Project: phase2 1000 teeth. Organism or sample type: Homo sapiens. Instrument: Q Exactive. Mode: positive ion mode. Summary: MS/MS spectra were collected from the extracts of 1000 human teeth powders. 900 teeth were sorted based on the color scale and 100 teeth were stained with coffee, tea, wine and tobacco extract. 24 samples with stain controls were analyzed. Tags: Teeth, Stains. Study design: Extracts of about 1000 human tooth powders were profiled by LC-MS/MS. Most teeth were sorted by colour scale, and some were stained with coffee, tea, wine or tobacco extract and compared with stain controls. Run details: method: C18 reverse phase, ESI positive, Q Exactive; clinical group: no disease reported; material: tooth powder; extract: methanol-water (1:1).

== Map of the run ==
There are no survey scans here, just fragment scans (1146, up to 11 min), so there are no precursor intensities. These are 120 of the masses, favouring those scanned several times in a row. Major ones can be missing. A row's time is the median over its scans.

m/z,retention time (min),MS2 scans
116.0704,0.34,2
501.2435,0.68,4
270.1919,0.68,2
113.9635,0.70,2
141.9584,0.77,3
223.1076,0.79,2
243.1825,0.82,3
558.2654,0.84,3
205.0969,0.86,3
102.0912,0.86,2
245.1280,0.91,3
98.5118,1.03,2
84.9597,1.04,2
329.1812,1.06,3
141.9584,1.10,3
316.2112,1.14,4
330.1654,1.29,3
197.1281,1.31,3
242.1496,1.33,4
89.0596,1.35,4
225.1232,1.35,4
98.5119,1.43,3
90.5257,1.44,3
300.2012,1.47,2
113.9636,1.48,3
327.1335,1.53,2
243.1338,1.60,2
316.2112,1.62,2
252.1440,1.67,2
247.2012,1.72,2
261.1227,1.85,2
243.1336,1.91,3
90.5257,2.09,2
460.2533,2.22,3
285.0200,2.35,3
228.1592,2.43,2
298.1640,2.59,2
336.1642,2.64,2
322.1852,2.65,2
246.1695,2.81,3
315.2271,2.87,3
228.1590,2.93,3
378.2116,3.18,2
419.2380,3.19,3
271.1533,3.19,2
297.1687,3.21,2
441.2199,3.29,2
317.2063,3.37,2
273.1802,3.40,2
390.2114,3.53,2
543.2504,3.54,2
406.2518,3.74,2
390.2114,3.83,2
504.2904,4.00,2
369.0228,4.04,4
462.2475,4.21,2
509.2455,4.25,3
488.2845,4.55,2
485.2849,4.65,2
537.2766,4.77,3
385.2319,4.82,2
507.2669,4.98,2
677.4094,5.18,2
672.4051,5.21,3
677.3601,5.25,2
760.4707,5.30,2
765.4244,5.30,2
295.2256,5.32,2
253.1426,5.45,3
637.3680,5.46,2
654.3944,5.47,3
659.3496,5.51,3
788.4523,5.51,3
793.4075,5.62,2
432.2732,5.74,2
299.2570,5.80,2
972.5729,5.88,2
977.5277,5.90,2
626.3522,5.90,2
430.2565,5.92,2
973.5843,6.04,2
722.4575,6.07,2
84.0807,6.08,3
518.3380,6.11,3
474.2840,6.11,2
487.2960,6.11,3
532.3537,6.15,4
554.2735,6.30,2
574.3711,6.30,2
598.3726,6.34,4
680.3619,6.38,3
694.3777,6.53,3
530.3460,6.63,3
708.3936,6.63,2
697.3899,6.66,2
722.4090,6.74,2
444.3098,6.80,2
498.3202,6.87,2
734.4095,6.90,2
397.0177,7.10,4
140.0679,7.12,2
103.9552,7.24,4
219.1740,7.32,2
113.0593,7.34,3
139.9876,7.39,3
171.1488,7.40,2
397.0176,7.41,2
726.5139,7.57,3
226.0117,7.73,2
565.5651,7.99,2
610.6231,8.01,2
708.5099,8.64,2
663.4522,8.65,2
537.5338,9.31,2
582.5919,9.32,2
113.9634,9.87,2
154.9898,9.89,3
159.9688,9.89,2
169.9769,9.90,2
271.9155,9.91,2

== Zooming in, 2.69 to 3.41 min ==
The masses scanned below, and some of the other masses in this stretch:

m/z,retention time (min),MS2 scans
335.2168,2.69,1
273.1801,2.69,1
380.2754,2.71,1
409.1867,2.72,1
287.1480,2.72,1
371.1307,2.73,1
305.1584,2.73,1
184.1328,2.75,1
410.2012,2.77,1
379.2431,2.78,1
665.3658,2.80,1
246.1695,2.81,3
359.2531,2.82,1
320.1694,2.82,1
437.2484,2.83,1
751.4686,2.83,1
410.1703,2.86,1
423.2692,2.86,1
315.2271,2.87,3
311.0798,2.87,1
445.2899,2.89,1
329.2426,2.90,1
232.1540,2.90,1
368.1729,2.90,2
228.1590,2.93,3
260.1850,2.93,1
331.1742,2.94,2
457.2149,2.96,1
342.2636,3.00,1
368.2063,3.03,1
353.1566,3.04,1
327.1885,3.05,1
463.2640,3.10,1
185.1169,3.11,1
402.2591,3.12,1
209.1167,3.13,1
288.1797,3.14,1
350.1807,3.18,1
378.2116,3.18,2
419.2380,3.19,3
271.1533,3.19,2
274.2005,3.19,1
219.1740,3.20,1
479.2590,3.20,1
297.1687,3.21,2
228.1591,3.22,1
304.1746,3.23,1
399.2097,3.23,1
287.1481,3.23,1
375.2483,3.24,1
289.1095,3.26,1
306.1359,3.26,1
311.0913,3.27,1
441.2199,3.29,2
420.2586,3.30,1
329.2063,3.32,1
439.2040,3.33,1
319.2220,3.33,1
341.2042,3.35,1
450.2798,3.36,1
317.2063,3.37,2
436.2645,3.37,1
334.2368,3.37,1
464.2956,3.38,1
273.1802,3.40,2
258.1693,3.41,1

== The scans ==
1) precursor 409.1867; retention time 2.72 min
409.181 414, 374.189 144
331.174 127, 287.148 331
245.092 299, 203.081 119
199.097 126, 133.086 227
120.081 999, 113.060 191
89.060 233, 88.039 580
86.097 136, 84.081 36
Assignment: Likely formula C22H24N4O4 ([M+H]+, ion C22H25N4O4+). A better scan would help confirm this.
Ranked candidates for C22H24N4O4 [M+H]+: NC(=O)C(Cc1ccccc1)NC(=O)CC1NC(=O)C(Cc2ccccc2)NC1=O: 0.45 | other: 0.55
Assigned peaks: 245.092 C13H13N2O3+ loss of C9H12N2O | 203.081 C11H11N2O2+ | 120.081 C8H10N+ | 113.060 C6H9O2+ | 88.039 C3H6NO2+ | 86.097 C5H12N+

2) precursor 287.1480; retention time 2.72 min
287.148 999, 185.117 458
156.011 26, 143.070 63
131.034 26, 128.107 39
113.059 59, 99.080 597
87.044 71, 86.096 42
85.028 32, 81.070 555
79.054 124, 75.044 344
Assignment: Ion formula probably C14H23O6+.
Assigned peaks: 287.148 C14H23O6+ precursor | 185.117 C10H17O3+ loss of C4H6O3 | 143.070 C7H11O3+ loss of C7H12O3 | 131.034 C5H7O4+ loss of C9H16O2 | 113.059 C6H9O2+ loss of C8H14O4 | 99.080 C6H11O+ loss of C8H12O5 | 87.044 C4H7O2+ | 85.028 C4H5O2+ | 81.070 C6H9+ | 79.054 C6H7+ | 75.044 C3H7O2+

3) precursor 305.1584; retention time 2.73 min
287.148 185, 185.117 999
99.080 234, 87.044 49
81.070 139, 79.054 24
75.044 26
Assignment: Ion formula probably C14H25O7+.
Ranked candidates for C14H24O7 [M+H]+: CCC1OC(OCCO)C(OC(C)=O)C(OC(C)=O)C1C: 0.20 | other: 0.80
Assigned peaks: 287.148 C14H23O6+ loss of H2O | 185.117 C10H17O3+ loss of C4H8O4 | 99.080 C6H11O+ | 87.044 C4H7O2+ | 81.070 C6H9+

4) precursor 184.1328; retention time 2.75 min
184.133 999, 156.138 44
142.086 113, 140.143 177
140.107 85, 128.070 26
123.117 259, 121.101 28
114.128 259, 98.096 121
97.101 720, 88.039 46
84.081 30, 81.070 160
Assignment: The ion is C10H18NO2+.
Assigned peaks: 184.133 C10H18NO2+ precursor | 156.138 C9H18NO+ loss of CO | 142.086 C7H12NO2+ loss of C3H6 | 140.143 C9H18N+ loss of CO2 | 140.107 C8H14NO+ loss of C2H4O | 123.117 C9H15+ loss of CH3NO2 | 114.128 C7H16N+ loss of C3H2O2 | 98.096 C6H12N+ loss of C4H6O2 | 97.101 C7H13+ loss of C3H5NO2 | 88.039 C3H6NO2+ loss of C7H12 | 84.081 C5H10N+ loss of C5H8O2 | 81.070 C6H9+ loss of C4H9NO2

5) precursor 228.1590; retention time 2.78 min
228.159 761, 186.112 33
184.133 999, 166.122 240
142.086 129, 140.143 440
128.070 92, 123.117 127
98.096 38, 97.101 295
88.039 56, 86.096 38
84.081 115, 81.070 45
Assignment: The ion is C12H22NO3+.
Assigned peaks: 228.159 C12H22NO3+ precursor | 184.133 C10H18NO2+ loss of C2H4O | 166.122 C10H16NO+ loss of C2H6O2 | 142.086 C7H12NO2+ loss of C5H10O | 140.143 C9H18N+ loss of C3H4O3 | 128.070 C6H10NO2+ loss of C6H12O | 123.117 C9H15+ loss of C3H7NO3 | 97.101 C7H13+ loss of C5H9NO3 | 88.039 C3H6NO2+ loss of C9H16O | 84.081 C5H10N+ loss of C7H12O3 | 81.070 C6H9+ loss of C6H13NO3

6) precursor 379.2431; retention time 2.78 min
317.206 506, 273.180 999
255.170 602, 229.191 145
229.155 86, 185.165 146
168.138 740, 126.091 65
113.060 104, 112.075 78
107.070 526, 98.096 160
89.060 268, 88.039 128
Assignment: Likely formula C17H34N2O7 ([M+H]+, ion C17H35N2O7+). Class: Carboxylic acids and derivatives.
Assigned peaks: 317.206 C15H29N2O5+ loss of C2H6O2 | 273.180 C13H25N2O4+ loss of C4H10O3 | 229.191 C12H25N2O2+ loss of C5H10O5 | 229.155 C11H21N2O3+ loss of C6H14O4 | 185.165 C10H21N2O+ loss of C7H14O6 | 168.138 C10H18NO+ | 126.091 C7H12NO+ | 113.060 C6H9O2+ | 112.075 C6H10NO+ | 107.070 C4H11O3+ | 98.096 C6H12N+ | 89.060 C4H9O2+ | 88.039 C3H6NO2+

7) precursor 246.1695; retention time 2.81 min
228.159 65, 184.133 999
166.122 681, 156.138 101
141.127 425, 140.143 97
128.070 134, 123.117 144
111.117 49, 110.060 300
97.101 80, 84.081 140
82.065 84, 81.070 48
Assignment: The ion is C12H24NO4+.
Assigned peaks: 228.159 C12H22NO3+ loss of H2O | 184.133 C10H18NO2+ loss of C2H6O2 | 166.122 C10H16NO+ | 156.138 C9H18NO+ loss of C3H6O3 | 141.127 C9H17O+ loss of C3H7NO3 | 140.143 C9H18N+ loss of C3H6O4 | 128.070 C6H10NO2+ loss of C6H14O2 | 123.117 C9H15+ loss of C3H9NO4 | 111.117 C8H15+ loss of C4H9NO4 | 110.060 C6H8NO+ | 97.101 C7H13+ loss of C5H11NO4 | 84.081 C5H10N+ loss of C7H14O4 | 82.065 C5H8N+ loss of C7H16O4 | 81.070 C6H9+ loss of C6H15NO4

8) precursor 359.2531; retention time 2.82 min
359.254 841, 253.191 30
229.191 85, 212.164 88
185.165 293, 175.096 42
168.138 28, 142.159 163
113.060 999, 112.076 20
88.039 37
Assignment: Likely formula C18H34N2O5 ([M+H]+, ion C18H35N2O5+).
Assigned peaks: 359.254 C18H35N2O5+ precursor | 229.191 C12H25N2O2+ loss of C6H10O3 | 212.164 C12H22NO2+ loss of C6H13NO3 | 185.165 C10H21N2O+ loss of C8H14O4 | 175.096 C8H15O4+ loss of C10H20N2O | 142.159 C9H20N+ | 113.060 C6H9O2+

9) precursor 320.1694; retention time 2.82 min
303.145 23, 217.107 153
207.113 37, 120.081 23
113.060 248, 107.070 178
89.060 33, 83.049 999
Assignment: The ion is C14H26NO7+.
Assigned peaks: 217.107 C10H17O5+ loss of C4H9NO2 | 113.060 C6H9O2+ | 107.070 C4H11O3+ | 83.049 C5H7O+

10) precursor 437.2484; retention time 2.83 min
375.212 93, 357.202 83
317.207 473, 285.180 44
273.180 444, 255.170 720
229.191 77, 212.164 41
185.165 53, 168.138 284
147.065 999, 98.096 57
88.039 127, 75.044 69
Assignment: Likely formula C19H36N2O9 ([M+H]+, ion C19H37N2O9+).
Assigned peaks: 375.212 C17H31N2O7+ loss of C2H6O2 | 357.202 C17H29N2O6+ | 317.207 C15H29N2O5+ loss of C4H8O4 | 285.180 C14H25N2O4+ loss of C5H12O5 | 273.180 C13H25N2O4+ loss of C6H12O5 | 255.170 C13H23N2O3+ loss of C6H14O6 | 229.191 C12H25N2O2+ | 212.164 C12H22NO2+ | 185.165 C10H21N2O+ | 168.138 C10H18NO+ | 147.065 C6H11O4+ | 98.096 C6H12N+ | 88.039 C3H6NO2+ | 75.044 C3H7O2+

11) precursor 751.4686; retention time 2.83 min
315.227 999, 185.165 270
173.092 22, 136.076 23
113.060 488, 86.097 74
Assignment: Low-mass fragments fit 113.060 C6H9O2+, 86.097 C5H12N+.

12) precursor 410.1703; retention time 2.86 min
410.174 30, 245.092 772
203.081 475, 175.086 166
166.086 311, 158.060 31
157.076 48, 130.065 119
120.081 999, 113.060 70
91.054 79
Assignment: Likely formula C22H23N3O5 ([M+H]+, ion C22H24N3O5+).
Ranked candidates for C22H23N3O5 [M+H]+: O=C(CC1NC(=O)C(Cc2ccccc2)NC1=O)NC(Cc1ccccc1)C(=O)O (in silico): 0.17 | other: 0.83
Assigned peaks: 410.174 C22H24N3O5+ precursor | 245.092 C13H13N2O3+ loss of C9H11NO2 | 203.081 C11H11N2O2+ | 175.086 C10H11N2O+ | 166.086 C9H12NO2+ | 157.076 C10H9N2+ | 130.065 C9H8N+ | 120.081 C8H10N+ | 113.060 C6H9O2+ | 91.054 C7H7+

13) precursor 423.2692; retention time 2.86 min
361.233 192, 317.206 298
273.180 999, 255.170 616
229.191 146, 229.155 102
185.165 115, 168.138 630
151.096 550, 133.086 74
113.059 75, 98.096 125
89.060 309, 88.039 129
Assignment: Formula candidates: C19H39N2O8+, score 0.57. If C19H39N2O8+: fragment formulas: 361.233 C17H33N2O6+, 317.206 C15H29N2O5+, 273.180 C13H25N2O4+, 229.191 C12H25N2O2+, 229.155 C11H21N2O3+, 185.165 C10H21N2O+, 168.138 C10H18NO+, 151.096 C6H15O4+, 133.086 C6H13O3+, 113.059 C6H9O2+, 98.096 C6H12N+, 89.060 C4H9O2+, 88.039 C3H6NO2+.

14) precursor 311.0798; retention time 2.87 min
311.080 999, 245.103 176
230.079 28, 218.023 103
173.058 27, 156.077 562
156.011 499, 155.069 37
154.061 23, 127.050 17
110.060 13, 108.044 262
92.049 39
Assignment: Level 2: Sulfadimethoxine | C12H14N4O4S | [M+H]+ | c1(N)ccc(S(=O)(=O)Nc2cc(OC)nc(OC)n2)cc1. Compound class: Benzenoids > Benzene and substituted derivatives.
Assigned peaks: 311.080 C12H15N4O4S+ precursor | 245.103 C12H13N4O2+ loss of H2O2S | 218.023 C6H8N3O4S+ (piece *S(=O)(=O)Nc1cc(OC)nc(OC)n1) | 156.077 C6H10N3O2+ (piece *Nc1cc(OC)nc(OC)n1) | 156.011 C6H6NO2S+ (piece *S(=O)(=O)c1ccc(N)cc1) | 154.061 C6H8N3O2+ (piece *Nc1cc(OC)nc(OC)n1) | 127.050 C5H7N2O2+ loss of C7H8N2O2S | 110.060 C6H8NO+ | 108.044 C6H6NO+ | 92.049 C6H6N+ (piece *c1ccc(N)cc1)

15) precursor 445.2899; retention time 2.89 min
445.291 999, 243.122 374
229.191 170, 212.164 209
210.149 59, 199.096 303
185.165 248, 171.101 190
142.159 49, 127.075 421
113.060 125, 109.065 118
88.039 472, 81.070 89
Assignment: Likely formula C22H40N2O7 ([M+H]+, ion C22H41N2O7+).
Assigned peaks: 445.291 C22H41N2O7+ precursor | 243.122 C12H19O5+ | 229.191 C12H25N2O2+ | 212.164 C12H22NO2+ | 210.149 C12H20NO2+ | 199.096 C10H15O4+ | 185.165 C10H21N2O+ | 171.101 C9H15O3+ | 142.159 C9H20N+ | 127.075 C7H11O2+ | 113.060 C6H9O2+ | 109.065 C7H9O+ | 88.039 C3H6NO2+ | 81.070 C6H9+

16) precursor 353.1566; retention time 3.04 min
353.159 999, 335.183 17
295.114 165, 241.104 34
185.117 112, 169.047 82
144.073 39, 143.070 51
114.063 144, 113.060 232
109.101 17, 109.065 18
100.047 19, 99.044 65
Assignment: Low-mass fragments fit 143.070 C7H11O3+, 113.060 C6H9O2+, 109.101 C8H13+, 109.065 C7H9O+.

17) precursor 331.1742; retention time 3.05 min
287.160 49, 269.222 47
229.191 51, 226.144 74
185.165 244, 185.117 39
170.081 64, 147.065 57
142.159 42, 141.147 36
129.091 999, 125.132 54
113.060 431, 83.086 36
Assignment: Low-mass fragments fit 170.081 C8H12NO3+, 129.091 C7H13O2+, 125.132 C9H17+, 113.060 C6H9O2+.

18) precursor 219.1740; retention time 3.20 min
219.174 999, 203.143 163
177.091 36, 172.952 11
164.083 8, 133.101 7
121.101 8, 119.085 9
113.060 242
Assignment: The ion is C15H23O+.

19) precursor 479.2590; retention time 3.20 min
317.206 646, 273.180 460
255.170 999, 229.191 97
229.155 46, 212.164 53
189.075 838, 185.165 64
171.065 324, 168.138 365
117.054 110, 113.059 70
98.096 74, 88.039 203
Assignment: Likely formula C21H38N2O10 ([M+H]+, ion C21H39N2O10+).
Assigned peaks: 317.206 C15H29N2O5+ loss of C6H10O5 | 273.180 C13H25N2O4+ | 255.170 C13H23N2O3+ | 229.191 C12H25N2O2+ | 229.155 C11H21N2O3+ | 212.164 C12H22NO2+ | 189.075 C8H13O5+ | 185.165 C10H21N2O+ | 171.065 C8H11O4+ | 168.138 C10H18NO+ | 117.054 C5H9O3+ | 113.059 C6H9O2+ | 98.096 C6H12N+ | 88.039 C3H6NO2+

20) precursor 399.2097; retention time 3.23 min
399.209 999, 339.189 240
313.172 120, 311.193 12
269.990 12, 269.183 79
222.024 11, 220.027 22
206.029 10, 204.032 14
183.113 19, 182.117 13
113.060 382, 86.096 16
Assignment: Likely formula C17H32N2O7 ([M+Na]+, ion C17H32N2NaO7+). Class: Carboxylic acids and derivatives.
Assigned peaks: 399.209 C17H32N2NaO7+ precursor | 339.189 C15H28N2NaO5+ loss of C2H4O2 | 313.172 C13H26N2NaO5+ loss of C4H6O2 | 269.183 C12H26N2NaO3+ loss of C5H6O4 | 183.113 C9H15N2O2+ | 113.060 C6H9O2+ | 86.096 C5H12N+

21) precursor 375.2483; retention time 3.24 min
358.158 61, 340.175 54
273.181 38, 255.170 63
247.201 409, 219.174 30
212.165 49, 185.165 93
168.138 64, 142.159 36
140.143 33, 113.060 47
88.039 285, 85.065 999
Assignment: Likely formula C18H34N2O6 ([M+H]+, ion C18H35N2O6+).
Assigned peaks: 255.170 C13H23N2O3+ loss of C5H12O3 | 247.201 C12H27N2O3+ loss of C6H8O3 | 212.165 C12H22NO2+ loss of C6H13NO4 | 185.165 C10H21N2O+ loss of C8H14O5 | 168.138 C10H18NO+ | 113.060 C6H9O2+ | 88.039 C3H6NO2+ | 85.065 C5H9O+

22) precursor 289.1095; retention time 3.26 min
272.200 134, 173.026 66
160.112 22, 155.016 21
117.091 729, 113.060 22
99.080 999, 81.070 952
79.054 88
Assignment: Ion formula probably C17H18KN2+. This ion alone may not settle the call. Much of the strong signal is not assigned to this ion.

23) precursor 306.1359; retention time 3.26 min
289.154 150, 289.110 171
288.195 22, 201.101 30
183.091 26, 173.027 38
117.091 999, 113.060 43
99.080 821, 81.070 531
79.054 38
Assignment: Ion formula probably C17H21KN3+. This ion alone may not settle the call.

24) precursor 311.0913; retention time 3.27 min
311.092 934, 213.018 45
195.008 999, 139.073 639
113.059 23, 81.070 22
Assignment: Ion formula probably C13H20NaO5S+.
Assigned peaks: 311.092 C13H20NaO5S+ precursor | 213.018 C7H10NaO4S+ loss of C6H10O | 195.008 C7H8NaO3S+ loss of C6H12O2 | 139.073 C6H12NaO2+ loss of C7H8O3S

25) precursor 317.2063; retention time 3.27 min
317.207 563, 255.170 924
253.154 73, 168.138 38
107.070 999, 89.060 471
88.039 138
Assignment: Likely formula C15H28N2O5 ([M+H]+, ion C15H29N2O5+).
Assigned peaks: 317.207 C15H29N2O5+ precursor | 255.170 C13H23N2O3+ loss of C2H6O2 | 253.154 C13H21N2O3+ | 107.070 C4H11O3+ | 89.060 C4H9O2+ | 88.039 C3H6NO2+

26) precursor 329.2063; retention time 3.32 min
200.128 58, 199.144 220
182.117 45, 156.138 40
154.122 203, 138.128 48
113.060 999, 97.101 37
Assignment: Likely formula C16H28N2O5 ([M+H]+, ion C16H29N2O5+).
Assigned peaks: 200.128 C10H18NO3+ loss of C6H11NO2 | 199.144 C10H19N2O2+ loss of C6H10O3 | 182.117 C10H16NO2+ loss of C6H13NO3 | 156.138 C9H18NO+ loss of C7H11NO4 | 154.122 C9H16NO+ loss of C7H13NO4 | 138.128 C9H16N+ loss of C7H13NO5 | 113.060 C6H9O2+

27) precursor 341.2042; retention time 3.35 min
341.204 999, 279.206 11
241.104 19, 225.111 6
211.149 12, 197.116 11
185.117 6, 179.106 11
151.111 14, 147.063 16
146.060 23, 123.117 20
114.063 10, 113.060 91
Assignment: Low-mass fragments fit 123.117 C9H15+, 113.060 C6H9O2+.

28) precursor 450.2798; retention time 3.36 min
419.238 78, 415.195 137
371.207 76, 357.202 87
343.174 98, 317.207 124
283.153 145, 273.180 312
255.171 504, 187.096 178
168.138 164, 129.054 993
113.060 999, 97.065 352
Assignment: Ion formula probably C20H40N3O8+. This ion alone may not settle the call.
Assigned peaks: 419.238 C19H35N2O8+ loss of CH5N | 371.207 C19H31O7+ | 357.202 C17H29N2O6+ | 343.174 C17H27O7+ | 317.207 C15H29N2O5+ loss of C5H11NO3 | 273.180 C13H25N2O4+ loss of C7H15NO4 | 187.096 C9H15O4+ | 168.138 C10H18NO+ | 129.054 C6H9O3+ | 113.060 C6H9O2+ | 97.065 C6H9O+

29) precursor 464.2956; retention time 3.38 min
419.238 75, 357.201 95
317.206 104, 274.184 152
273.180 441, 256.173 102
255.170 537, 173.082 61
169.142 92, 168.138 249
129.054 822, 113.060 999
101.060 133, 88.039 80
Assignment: Low-mass fragments fit 168.138 C10H18NO+, 129.054 C6H9O3+, 113.060 C6H9O2+, 101.060 C5H9O2+, 88.039 C3H6NO2+.

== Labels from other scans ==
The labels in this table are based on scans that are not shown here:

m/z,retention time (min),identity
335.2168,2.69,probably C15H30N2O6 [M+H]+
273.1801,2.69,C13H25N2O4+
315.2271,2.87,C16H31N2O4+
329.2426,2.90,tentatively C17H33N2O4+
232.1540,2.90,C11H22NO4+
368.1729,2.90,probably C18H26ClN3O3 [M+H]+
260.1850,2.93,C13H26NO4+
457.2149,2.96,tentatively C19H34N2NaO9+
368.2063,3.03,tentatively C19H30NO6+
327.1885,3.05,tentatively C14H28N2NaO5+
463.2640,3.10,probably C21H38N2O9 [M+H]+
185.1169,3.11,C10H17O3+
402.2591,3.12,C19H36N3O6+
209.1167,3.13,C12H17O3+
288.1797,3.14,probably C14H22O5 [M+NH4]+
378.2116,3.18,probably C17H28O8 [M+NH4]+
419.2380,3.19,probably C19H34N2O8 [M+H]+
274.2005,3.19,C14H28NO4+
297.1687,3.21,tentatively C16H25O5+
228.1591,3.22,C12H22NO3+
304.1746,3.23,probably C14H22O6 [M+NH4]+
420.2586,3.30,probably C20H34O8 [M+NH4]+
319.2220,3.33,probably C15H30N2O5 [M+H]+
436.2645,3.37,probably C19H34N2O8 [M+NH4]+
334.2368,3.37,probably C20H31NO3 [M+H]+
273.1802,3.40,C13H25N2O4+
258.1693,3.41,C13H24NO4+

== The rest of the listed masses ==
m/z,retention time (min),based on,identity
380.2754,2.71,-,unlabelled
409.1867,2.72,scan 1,probably C22H24N4O4 [M+H]+
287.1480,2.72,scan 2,tentatively C14H23O6+
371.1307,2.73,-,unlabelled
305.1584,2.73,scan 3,tentatively C14H25O7+
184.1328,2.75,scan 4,C10H18NO2+
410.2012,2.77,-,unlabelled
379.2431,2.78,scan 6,probably C17H34N2O7 [M+H]+
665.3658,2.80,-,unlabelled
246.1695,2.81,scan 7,C12H24NO4+
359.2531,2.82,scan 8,probably C18H34N2O5 [M+H]+
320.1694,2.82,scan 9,C14H26NO7+
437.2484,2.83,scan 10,probably C19H36N2O9 [M+H]+
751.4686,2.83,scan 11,unlabelled
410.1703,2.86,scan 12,probably C22H23N3O5 [M+H]+
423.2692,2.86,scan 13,unlabelled
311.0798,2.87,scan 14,"putatively Sulfadimethoxine, C12H14N4O4S [M+H]+, often an added standard"
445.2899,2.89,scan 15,probably C22H40N2O7 [M+H]+
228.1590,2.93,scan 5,C12H22NO3+
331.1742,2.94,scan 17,unlabelled
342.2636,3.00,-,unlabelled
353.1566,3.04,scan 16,unlabelled
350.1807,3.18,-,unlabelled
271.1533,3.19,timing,probably [M+H]+ of the molecule that gives 288.1797 (C14H22O5)
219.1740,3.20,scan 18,probably C15H23O+
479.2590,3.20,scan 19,probably C21H38N2O10 [M+H]+
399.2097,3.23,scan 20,probably C17H32N2O7 [M+Na]+
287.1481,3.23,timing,probably [M+H]+ of the molecule that gives 304.1746 (C14H22O6)
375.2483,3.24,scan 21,probably C18H34N2O6 [M+H]+
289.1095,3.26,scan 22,tentatively C17H18KN2+ (the spectrum may be mixed)
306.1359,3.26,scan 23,tentatively C17H21KN3+
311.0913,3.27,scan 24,tentatively C13H20NaO5S+
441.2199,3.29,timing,probably [M+Na]+ of the molecule that gives 436.2645 (C19H34N2O8)
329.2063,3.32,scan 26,probably C16H28N2O5 [M+H]+
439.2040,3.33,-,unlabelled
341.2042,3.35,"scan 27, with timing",probably [M+Na]+ of the molecule that gives 319.2220 (C15H30N2O5)
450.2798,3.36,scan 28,tentatively C20H40N3O8+
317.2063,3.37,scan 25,probably C15H28N2O5 [M+H]+
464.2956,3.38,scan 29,unlabelled

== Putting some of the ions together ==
- At 3.14 min, 2 masses probably come from one molecule, C14H22O5: 288.1797 [M+NH4]+ and 271.1533 [M+H]+.
- At 3.23 min, 2 masses probably come from one molecule, C14H22O6: 304.1746 [M+NH4]+ and 287.1481 [M+H]+.
- At 3.33 min, 2 masses probably come from one molecule, C15H30N2O5: 319.2220 [M+H]+ and 341.2042 [M+Na]+.
- At 3.37 min, 2 masses probably come from one molecule, C19H34N2O8: 436.2645 [M+NH4]+ and 441.2199 [M+Na]+.